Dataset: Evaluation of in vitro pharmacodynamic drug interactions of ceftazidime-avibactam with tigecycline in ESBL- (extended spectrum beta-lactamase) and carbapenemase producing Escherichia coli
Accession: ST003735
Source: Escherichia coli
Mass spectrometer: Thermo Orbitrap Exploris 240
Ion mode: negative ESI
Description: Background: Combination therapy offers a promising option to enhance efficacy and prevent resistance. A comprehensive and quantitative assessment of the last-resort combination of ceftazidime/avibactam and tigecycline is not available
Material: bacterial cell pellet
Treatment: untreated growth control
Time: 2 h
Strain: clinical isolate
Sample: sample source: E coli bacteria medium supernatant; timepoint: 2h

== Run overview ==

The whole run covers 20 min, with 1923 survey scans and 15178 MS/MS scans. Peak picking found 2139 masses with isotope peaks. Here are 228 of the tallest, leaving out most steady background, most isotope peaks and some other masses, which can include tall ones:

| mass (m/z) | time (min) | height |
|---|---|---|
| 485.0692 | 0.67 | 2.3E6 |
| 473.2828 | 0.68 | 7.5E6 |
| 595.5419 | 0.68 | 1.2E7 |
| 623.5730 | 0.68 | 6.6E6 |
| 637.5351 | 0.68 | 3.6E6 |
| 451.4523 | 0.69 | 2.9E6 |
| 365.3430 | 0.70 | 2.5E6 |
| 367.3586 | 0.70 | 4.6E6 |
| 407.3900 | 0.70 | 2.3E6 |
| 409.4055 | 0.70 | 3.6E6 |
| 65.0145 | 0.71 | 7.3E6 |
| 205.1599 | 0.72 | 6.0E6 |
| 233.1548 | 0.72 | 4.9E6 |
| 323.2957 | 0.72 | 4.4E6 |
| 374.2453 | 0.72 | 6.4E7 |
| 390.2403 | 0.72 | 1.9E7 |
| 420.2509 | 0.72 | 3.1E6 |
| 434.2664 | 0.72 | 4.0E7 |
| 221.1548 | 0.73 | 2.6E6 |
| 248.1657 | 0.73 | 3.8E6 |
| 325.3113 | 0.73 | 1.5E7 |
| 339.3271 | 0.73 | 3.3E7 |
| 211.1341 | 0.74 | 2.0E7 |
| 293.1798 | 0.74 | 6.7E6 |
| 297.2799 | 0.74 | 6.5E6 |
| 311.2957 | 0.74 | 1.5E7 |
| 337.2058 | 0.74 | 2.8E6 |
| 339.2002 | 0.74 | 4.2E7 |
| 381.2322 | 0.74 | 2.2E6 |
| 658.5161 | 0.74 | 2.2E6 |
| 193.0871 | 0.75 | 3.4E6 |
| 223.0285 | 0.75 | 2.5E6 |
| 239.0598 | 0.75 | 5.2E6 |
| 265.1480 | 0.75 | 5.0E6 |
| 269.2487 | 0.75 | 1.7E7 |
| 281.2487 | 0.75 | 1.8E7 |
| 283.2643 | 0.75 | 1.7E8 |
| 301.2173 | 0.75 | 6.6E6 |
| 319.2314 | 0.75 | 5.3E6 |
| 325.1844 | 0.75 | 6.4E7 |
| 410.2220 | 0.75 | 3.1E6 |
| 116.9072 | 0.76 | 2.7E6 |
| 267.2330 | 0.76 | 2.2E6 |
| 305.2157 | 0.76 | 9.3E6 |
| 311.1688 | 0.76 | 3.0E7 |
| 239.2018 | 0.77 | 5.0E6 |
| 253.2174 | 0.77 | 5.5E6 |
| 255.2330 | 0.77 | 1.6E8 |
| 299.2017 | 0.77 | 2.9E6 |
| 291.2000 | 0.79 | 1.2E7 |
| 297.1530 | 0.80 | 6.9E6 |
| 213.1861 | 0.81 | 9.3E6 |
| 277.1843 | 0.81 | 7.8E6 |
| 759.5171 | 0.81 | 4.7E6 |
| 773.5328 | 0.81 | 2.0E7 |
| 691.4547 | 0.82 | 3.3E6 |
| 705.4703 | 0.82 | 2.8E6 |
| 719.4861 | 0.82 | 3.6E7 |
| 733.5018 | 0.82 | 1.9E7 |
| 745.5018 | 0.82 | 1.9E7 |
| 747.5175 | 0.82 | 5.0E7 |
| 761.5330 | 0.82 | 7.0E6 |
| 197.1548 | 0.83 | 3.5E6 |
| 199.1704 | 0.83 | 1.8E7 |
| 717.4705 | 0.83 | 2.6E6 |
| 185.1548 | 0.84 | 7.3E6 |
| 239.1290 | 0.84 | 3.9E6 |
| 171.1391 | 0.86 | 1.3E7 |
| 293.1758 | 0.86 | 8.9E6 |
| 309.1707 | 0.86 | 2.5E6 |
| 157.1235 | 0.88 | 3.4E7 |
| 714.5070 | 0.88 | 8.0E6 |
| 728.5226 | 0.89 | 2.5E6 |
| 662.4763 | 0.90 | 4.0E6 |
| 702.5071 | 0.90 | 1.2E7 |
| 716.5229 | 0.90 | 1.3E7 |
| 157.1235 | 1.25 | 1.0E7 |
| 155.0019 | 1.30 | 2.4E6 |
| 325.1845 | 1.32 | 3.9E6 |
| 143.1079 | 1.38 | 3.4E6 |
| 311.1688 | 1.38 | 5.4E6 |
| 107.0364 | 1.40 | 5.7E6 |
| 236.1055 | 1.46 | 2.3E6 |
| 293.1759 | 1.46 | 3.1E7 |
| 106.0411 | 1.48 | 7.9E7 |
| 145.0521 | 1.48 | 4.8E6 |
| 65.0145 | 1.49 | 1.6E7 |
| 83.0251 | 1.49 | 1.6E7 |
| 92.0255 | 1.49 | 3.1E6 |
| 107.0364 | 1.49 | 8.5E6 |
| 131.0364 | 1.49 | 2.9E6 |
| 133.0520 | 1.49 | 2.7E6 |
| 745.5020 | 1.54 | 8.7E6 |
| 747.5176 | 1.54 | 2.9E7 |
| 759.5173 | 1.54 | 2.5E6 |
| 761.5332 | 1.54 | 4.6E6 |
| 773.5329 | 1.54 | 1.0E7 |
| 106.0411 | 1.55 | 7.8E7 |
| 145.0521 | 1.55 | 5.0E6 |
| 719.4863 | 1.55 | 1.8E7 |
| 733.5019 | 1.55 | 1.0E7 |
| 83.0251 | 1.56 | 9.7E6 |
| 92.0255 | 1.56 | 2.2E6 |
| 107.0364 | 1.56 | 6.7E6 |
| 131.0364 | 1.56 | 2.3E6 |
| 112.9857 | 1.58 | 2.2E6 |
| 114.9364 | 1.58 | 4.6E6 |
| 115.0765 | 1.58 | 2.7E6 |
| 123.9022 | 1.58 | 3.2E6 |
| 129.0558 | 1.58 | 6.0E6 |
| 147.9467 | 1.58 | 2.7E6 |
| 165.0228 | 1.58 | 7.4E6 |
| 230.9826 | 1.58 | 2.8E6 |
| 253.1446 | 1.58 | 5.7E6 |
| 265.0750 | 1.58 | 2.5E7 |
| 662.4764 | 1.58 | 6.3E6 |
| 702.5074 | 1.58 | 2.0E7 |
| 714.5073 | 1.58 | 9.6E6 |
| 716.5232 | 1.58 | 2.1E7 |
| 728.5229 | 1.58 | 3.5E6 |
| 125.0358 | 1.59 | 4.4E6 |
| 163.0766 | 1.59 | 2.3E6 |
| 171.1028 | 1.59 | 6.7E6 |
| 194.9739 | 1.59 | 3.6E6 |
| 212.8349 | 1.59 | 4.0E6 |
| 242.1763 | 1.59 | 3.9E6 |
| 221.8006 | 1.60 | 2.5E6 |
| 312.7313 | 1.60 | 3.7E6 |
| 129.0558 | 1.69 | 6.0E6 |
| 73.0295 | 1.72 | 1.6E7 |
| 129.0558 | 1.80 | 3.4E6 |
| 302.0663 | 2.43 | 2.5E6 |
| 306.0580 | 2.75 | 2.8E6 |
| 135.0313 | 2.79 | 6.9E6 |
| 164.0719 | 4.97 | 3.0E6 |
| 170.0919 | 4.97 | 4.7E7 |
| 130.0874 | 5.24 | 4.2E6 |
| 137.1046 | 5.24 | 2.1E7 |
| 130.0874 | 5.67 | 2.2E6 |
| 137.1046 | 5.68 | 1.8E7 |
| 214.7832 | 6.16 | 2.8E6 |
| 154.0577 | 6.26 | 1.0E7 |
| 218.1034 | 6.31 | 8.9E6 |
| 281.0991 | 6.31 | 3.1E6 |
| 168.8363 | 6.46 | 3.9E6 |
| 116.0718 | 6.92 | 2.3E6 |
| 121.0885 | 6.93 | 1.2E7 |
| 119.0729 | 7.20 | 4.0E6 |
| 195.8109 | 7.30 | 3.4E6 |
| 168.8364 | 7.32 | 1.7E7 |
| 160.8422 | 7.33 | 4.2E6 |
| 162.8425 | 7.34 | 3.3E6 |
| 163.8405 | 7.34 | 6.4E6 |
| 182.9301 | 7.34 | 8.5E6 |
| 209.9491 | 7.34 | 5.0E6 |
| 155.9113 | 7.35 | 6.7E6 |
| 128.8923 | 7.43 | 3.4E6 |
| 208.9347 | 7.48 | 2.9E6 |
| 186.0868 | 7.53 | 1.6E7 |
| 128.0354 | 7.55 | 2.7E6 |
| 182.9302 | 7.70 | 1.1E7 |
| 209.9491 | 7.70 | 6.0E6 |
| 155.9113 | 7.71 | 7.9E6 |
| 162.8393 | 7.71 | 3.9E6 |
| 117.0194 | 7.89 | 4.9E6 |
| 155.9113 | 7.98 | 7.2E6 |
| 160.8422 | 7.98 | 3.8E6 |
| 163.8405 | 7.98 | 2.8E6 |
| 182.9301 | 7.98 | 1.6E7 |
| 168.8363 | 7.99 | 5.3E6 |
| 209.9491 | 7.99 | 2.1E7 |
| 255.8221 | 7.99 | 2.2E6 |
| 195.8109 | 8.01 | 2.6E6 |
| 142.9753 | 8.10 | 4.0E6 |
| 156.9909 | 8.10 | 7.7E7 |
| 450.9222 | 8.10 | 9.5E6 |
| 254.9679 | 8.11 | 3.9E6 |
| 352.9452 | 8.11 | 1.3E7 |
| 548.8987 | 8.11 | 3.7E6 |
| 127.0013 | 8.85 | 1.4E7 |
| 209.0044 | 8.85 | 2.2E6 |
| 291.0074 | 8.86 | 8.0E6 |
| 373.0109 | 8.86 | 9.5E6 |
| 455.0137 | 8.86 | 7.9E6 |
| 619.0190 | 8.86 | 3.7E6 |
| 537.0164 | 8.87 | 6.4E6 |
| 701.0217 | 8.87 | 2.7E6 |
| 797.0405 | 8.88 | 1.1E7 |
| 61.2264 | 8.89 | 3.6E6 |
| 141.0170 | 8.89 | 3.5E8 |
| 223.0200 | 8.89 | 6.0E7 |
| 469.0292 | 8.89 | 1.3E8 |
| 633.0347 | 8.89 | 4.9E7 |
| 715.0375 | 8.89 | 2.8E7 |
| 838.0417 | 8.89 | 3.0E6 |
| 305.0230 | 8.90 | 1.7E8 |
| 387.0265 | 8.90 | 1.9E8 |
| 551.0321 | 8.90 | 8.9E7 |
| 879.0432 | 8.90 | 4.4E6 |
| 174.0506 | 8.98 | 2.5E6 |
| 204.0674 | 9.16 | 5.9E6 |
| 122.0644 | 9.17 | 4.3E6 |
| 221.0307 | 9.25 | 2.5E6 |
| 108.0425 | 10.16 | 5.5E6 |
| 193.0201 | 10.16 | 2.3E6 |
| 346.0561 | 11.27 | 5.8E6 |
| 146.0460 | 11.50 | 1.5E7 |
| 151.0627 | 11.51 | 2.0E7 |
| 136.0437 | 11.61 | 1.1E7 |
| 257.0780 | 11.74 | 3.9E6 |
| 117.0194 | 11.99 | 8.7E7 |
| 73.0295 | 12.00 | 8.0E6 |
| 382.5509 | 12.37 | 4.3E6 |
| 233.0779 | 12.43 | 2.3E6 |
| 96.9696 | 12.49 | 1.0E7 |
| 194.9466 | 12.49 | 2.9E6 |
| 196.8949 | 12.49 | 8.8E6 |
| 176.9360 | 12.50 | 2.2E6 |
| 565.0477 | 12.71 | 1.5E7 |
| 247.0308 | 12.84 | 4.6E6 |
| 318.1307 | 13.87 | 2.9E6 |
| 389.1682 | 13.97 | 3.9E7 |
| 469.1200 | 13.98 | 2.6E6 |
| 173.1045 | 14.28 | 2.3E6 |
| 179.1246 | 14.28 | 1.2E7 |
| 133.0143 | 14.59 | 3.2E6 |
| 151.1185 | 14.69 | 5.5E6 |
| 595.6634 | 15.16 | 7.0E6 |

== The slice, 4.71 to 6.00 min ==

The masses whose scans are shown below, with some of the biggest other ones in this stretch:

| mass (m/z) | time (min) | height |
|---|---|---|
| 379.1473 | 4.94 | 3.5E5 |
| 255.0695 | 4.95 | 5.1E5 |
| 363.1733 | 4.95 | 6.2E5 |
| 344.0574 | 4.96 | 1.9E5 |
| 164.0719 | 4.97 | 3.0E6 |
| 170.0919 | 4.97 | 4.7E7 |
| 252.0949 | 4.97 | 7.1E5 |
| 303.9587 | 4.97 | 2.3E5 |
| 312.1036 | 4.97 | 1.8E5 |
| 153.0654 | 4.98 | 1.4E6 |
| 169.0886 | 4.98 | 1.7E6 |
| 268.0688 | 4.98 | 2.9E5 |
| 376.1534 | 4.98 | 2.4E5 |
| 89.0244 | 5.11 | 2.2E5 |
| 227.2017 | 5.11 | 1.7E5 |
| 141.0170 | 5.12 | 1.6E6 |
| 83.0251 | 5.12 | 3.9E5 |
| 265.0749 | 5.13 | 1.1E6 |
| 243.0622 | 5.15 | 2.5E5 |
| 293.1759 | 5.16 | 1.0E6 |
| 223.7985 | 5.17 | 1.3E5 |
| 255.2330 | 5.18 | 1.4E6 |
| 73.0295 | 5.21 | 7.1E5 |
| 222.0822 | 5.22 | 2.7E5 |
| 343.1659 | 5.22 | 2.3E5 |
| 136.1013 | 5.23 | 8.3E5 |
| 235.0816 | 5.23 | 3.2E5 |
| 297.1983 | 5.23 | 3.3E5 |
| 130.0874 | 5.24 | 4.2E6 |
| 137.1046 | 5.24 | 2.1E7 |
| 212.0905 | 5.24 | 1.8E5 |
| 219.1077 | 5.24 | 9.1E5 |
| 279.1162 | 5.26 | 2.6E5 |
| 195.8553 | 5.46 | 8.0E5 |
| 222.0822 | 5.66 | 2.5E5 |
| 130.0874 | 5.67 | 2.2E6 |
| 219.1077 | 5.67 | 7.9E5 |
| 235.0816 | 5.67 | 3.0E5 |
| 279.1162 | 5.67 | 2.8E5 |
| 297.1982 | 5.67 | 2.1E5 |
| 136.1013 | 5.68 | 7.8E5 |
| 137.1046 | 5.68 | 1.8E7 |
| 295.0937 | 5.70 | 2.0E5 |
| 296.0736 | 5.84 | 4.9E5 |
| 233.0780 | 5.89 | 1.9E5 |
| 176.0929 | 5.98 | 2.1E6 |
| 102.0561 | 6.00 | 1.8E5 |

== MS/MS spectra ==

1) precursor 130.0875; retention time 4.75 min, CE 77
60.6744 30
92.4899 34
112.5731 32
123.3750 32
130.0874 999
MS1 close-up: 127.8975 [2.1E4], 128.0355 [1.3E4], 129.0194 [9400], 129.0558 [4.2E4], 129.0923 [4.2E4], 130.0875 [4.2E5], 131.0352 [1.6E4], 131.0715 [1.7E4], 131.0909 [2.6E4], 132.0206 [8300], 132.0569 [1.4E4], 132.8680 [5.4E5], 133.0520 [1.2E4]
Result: Composition C6H12NO2-; not identified further. A better scan would help confirm this.

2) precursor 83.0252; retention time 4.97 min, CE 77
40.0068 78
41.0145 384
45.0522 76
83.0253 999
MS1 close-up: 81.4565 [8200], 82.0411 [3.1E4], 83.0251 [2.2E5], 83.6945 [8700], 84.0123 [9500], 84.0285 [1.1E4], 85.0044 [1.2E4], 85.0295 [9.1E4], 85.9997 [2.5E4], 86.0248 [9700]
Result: Composition C3H3N2O-; not identified further.
Structure candidates for C3H4N2O [M-H]-, most likely first:
- 1,3-Dihydroimidazol-2-one, O=c1[nH]cc[nH]1: 0.28
- Cyanoacetamide, N#CCC(N)=O: 0.06
- 4H-1,3-oxazol-5-imine, N=C1CN=CO1: 0.05
- something else: 0.61

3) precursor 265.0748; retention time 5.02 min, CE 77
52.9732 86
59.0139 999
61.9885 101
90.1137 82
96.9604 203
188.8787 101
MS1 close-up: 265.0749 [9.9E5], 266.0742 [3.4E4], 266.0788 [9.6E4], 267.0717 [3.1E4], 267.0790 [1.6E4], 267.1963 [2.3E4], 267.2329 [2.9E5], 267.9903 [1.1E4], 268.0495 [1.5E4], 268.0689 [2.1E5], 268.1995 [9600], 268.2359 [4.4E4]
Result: Best ion formula, uncertain: C10H17O6S-. A better scan would help confirm this.
Peak formulas, by exact mass:
- m/z 96.9604 HO4S- (loss of C10H16O2)
- m/z 59.0139 C2H3O2-

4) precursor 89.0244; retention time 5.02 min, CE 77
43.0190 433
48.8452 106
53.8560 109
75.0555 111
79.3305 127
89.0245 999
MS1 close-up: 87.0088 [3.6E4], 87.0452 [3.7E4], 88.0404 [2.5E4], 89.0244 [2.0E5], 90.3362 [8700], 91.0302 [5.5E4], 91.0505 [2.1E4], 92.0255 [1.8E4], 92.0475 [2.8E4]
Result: Composition C3H5O3-; not identified further. A better scan would help confirm this.

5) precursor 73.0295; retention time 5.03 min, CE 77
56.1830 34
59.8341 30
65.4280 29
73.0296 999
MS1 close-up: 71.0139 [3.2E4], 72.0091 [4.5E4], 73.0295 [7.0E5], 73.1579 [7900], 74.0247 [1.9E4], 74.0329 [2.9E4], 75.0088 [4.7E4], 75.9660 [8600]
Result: Composition C3H5O2-; not identified further. A better scan would help confirm this.

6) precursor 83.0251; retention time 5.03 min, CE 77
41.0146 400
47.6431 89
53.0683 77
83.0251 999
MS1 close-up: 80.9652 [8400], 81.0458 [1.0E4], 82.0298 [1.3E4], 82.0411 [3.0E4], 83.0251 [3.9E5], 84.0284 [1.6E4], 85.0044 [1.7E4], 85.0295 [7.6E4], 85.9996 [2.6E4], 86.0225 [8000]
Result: Composition C3H3N2O-; not identified further.
Structure candidates for C3H4N2O [M-H]-, most likely first:
- 1,3-Dihydroimidazol-2-one, O=c1[nH]cc[nH]1: 0.06
- Cyanoacetamide, N#CCC(N)=O: 0.04
- something else: 0.90

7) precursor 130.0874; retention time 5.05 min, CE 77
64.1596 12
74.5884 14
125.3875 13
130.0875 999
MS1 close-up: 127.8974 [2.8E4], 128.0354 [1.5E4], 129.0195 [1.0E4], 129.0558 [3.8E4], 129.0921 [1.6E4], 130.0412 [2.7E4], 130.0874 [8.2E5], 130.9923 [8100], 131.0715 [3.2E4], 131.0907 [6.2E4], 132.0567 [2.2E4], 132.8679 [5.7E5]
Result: Best ion formula, uncertain: C6H12NO2-. A better scan would help confirm this.

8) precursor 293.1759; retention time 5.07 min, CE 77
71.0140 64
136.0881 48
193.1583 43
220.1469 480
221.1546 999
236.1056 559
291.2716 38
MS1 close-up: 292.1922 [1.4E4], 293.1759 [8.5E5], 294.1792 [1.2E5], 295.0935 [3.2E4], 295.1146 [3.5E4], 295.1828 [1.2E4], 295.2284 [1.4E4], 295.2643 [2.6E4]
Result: Level 4: C17H25O4-.
Peak formulas, by exact mass:
- m/z 236.1056 C13H16O4-•
- m/z 221.1546 C14H21O2- (loss of C3H4O2)
- m/z 220.1469 C14H20O2-•
- m/z 71.0140 C3H3O2-

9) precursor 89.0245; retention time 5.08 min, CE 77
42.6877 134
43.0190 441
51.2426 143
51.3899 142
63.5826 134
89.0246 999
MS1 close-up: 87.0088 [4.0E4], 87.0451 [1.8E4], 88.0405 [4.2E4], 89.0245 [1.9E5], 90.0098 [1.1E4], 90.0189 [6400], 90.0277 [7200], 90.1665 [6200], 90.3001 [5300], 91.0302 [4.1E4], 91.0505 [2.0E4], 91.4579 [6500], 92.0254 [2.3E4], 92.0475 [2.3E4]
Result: Composition C3H5O3-; not identified further. A better scan would help confirm this.

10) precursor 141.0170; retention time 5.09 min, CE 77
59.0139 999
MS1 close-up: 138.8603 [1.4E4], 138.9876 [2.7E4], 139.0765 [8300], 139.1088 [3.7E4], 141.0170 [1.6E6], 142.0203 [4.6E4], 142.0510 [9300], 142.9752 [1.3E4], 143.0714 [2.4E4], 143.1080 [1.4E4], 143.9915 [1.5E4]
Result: Best ion formula, uncertain: C4H6NaO4-. Another ion of the same compound would help confirm this.
Peak formulas, by exact mass:
- m/z 59.0139 C2H3O2- (loss of C2H3NaO2)

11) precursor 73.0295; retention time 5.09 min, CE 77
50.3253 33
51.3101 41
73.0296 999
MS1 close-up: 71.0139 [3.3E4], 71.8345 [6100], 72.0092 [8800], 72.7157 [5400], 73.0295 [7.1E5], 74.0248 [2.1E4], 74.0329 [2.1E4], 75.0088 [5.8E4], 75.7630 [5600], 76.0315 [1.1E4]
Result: Composition C3H5O2-; not identified further. A better scan would help confirm this.

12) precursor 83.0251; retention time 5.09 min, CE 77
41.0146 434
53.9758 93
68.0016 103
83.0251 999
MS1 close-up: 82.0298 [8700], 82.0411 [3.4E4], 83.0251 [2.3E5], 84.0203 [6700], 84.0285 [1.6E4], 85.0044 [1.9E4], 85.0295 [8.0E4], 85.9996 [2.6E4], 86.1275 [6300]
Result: Ion C3H3N2O-, likely [M-H]- of C3H4N2O; structure open.
Peak formulas, by exact mass:
- m/z 83.0251 precursor
- m/z 68.0016 C2N2O-•
Structure candidates for C3H4N2O [M-H]-, most likely first:
- N-cyanoacetamide, CC(=O)NC#N: 0.29
- something else: 0.71

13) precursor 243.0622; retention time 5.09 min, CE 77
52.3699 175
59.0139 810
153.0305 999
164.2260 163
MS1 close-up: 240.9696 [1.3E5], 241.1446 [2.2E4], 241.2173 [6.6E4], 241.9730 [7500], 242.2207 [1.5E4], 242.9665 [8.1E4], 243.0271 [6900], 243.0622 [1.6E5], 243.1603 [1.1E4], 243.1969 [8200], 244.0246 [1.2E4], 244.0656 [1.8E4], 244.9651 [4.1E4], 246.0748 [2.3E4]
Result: Likely Pseudouridine, O=c1[nH]cc(C2OC(CO)C(O)C2O)c(=O)[nH]1 (C9H12N2O6, [M-H]-).
Peak formulas, by exact mass:
- m/z 153.0305 C6H5N2O3- (loss of C3H6O3)
- m/z 59.0139 C2H3O2- (loss of C7H8N2O4)
Structure candidates for C9H12N2O6 [M-H]-, most likely first:
- Pseudouridine, O=c1[nH]cc(C2OC(CO)C(O)C2O)c(=O)[nH]1: 0.80
- 5-(3,4,5-trihydroxyoxan-2-yl)-1H-pyrimidine-2,4-dione, O=c1[nH]cc(C2OCC(O)C(O)C2O)c(=O)[nH]1: 0.03
- something else: 0.17

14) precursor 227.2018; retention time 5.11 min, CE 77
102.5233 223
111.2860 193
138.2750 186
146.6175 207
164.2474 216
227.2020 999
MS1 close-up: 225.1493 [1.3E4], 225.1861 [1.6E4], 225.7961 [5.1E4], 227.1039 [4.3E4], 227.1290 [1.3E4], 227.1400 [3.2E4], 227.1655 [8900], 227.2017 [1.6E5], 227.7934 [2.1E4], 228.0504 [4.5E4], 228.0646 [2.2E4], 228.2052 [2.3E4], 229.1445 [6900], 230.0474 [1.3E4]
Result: Composition C14H27O2-; not identified further. A better scan would help confirm this. Some main peaks are unassigned, so the spectrum may be mixed.

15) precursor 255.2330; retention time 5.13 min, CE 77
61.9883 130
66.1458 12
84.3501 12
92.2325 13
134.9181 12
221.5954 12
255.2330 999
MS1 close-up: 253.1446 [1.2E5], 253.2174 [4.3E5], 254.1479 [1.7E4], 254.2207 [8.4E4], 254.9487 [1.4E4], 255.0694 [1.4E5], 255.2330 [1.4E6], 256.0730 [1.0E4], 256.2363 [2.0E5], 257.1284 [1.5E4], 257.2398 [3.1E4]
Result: Composition C16H31O2-; not identified further. A better scan would help confirm this.

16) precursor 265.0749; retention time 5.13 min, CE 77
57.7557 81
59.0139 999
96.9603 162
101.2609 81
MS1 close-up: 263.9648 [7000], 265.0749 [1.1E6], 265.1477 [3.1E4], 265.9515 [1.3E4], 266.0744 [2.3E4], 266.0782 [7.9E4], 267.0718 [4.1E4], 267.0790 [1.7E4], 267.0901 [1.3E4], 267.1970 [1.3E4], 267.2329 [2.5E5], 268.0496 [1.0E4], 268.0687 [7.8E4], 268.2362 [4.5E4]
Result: Best ion formula, uncertain: C10H17O6S-. A better scan would help confirm this.
Peak formulas, by exact mass:
- m/z 96.9603 HO4S- (loss of C10H16O2)
- m/z 59.0139 C2H3O2-

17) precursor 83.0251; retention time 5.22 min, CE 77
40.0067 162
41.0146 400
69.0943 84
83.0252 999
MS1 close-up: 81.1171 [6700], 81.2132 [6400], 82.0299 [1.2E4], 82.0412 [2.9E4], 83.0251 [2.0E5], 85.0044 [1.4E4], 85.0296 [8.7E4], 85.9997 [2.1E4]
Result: Composition C3H3N2O-; not identified further.
Structure candidates for C3H4N2O [M-H]-, most likely first:
- 1,3-Dihydroimidazol-2-one, O=c1[nH]cc[nH]1: 0.10
- Cyanoacetamide, N#CCC(N)=O: 0.05
- 4H-1,3-oxazol-5-imine, N=C1CN=CO1: 0.04
- something else: 0.81

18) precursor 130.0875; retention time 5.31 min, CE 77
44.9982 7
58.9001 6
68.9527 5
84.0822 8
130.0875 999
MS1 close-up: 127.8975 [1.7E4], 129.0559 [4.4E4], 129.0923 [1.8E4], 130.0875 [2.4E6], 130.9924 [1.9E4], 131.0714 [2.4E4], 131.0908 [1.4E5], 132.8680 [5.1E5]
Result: Composition C6H12NO2-; not identified further. Likely class: Carboxylic acids and derivatives.
Peak formulas, by exact mass:
- m/z 130.0875 precursor
- m/z 84.0822 C5H10N- (loss of CH2O2)
- m/z 44.9982 CHO2- (loss of C5H11N)

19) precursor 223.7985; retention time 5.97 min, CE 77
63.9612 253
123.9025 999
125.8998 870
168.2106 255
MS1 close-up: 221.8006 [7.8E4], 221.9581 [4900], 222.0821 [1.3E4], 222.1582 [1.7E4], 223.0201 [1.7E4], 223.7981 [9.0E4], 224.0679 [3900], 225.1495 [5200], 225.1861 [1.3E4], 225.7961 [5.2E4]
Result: Reads as inorganic or metal-containing ion. A better scan would help confirm this.

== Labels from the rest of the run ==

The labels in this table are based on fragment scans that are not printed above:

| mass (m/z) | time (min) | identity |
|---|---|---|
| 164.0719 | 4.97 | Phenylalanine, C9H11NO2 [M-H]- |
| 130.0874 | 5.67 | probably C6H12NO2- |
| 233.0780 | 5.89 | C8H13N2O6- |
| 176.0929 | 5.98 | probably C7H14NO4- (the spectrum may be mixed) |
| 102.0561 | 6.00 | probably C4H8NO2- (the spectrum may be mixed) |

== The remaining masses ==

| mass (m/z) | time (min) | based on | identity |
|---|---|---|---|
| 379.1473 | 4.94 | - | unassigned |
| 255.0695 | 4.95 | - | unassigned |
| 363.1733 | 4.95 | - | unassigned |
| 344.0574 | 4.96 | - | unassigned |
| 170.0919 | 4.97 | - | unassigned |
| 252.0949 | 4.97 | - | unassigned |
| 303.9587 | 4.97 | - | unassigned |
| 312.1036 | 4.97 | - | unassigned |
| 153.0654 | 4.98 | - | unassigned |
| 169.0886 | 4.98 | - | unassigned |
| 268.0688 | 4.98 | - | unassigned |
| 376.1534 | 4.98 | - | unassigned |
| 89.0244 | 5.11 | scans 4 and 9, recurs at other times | probably C3H5O3- (perhaps background, or a peak's tail) |
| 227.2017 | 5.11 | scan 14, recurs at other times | probably C14H27O2- (the spectrum may be mixed) (perhaps background, or a peak's tail) |
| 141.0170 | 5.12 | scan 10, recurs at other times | tentatively C4H6NaO4- (perhaps background, or a peak's tail) |
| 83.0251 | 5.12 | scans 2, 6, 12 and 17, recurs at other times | probably C3H4N2O [M-H]- (perhaps background, or a peak's tail) |
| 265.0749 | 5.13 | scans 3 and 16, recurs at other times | tentatively C10H17O6S- (perhaps background, or a peak's tail) |
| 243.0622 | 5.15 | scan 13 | likely Pseudouridine, C9H12N2O6 [M-H]- |
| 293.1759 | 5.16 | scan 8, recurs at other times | C17H25O4- (perhaps background, or a peak's tail) |
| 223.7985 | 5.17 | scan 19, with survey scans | probably an isotope peak of 221.8006 |
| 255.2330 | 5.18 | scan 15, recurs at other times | probably C16H31O2- (perhaps background, or a peak's tail) |
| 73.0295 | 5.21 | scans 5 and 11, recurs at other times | probably C3H5O2- (perhaps background, or a peak's tail) |
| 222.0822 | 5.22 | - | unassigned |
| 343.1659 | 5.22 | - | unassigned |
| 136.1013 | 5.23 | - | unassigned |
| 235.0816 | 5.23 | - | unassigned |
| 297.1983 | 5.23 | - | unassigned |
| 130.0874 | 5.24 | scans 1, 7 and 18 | probably C6H12NO2- |
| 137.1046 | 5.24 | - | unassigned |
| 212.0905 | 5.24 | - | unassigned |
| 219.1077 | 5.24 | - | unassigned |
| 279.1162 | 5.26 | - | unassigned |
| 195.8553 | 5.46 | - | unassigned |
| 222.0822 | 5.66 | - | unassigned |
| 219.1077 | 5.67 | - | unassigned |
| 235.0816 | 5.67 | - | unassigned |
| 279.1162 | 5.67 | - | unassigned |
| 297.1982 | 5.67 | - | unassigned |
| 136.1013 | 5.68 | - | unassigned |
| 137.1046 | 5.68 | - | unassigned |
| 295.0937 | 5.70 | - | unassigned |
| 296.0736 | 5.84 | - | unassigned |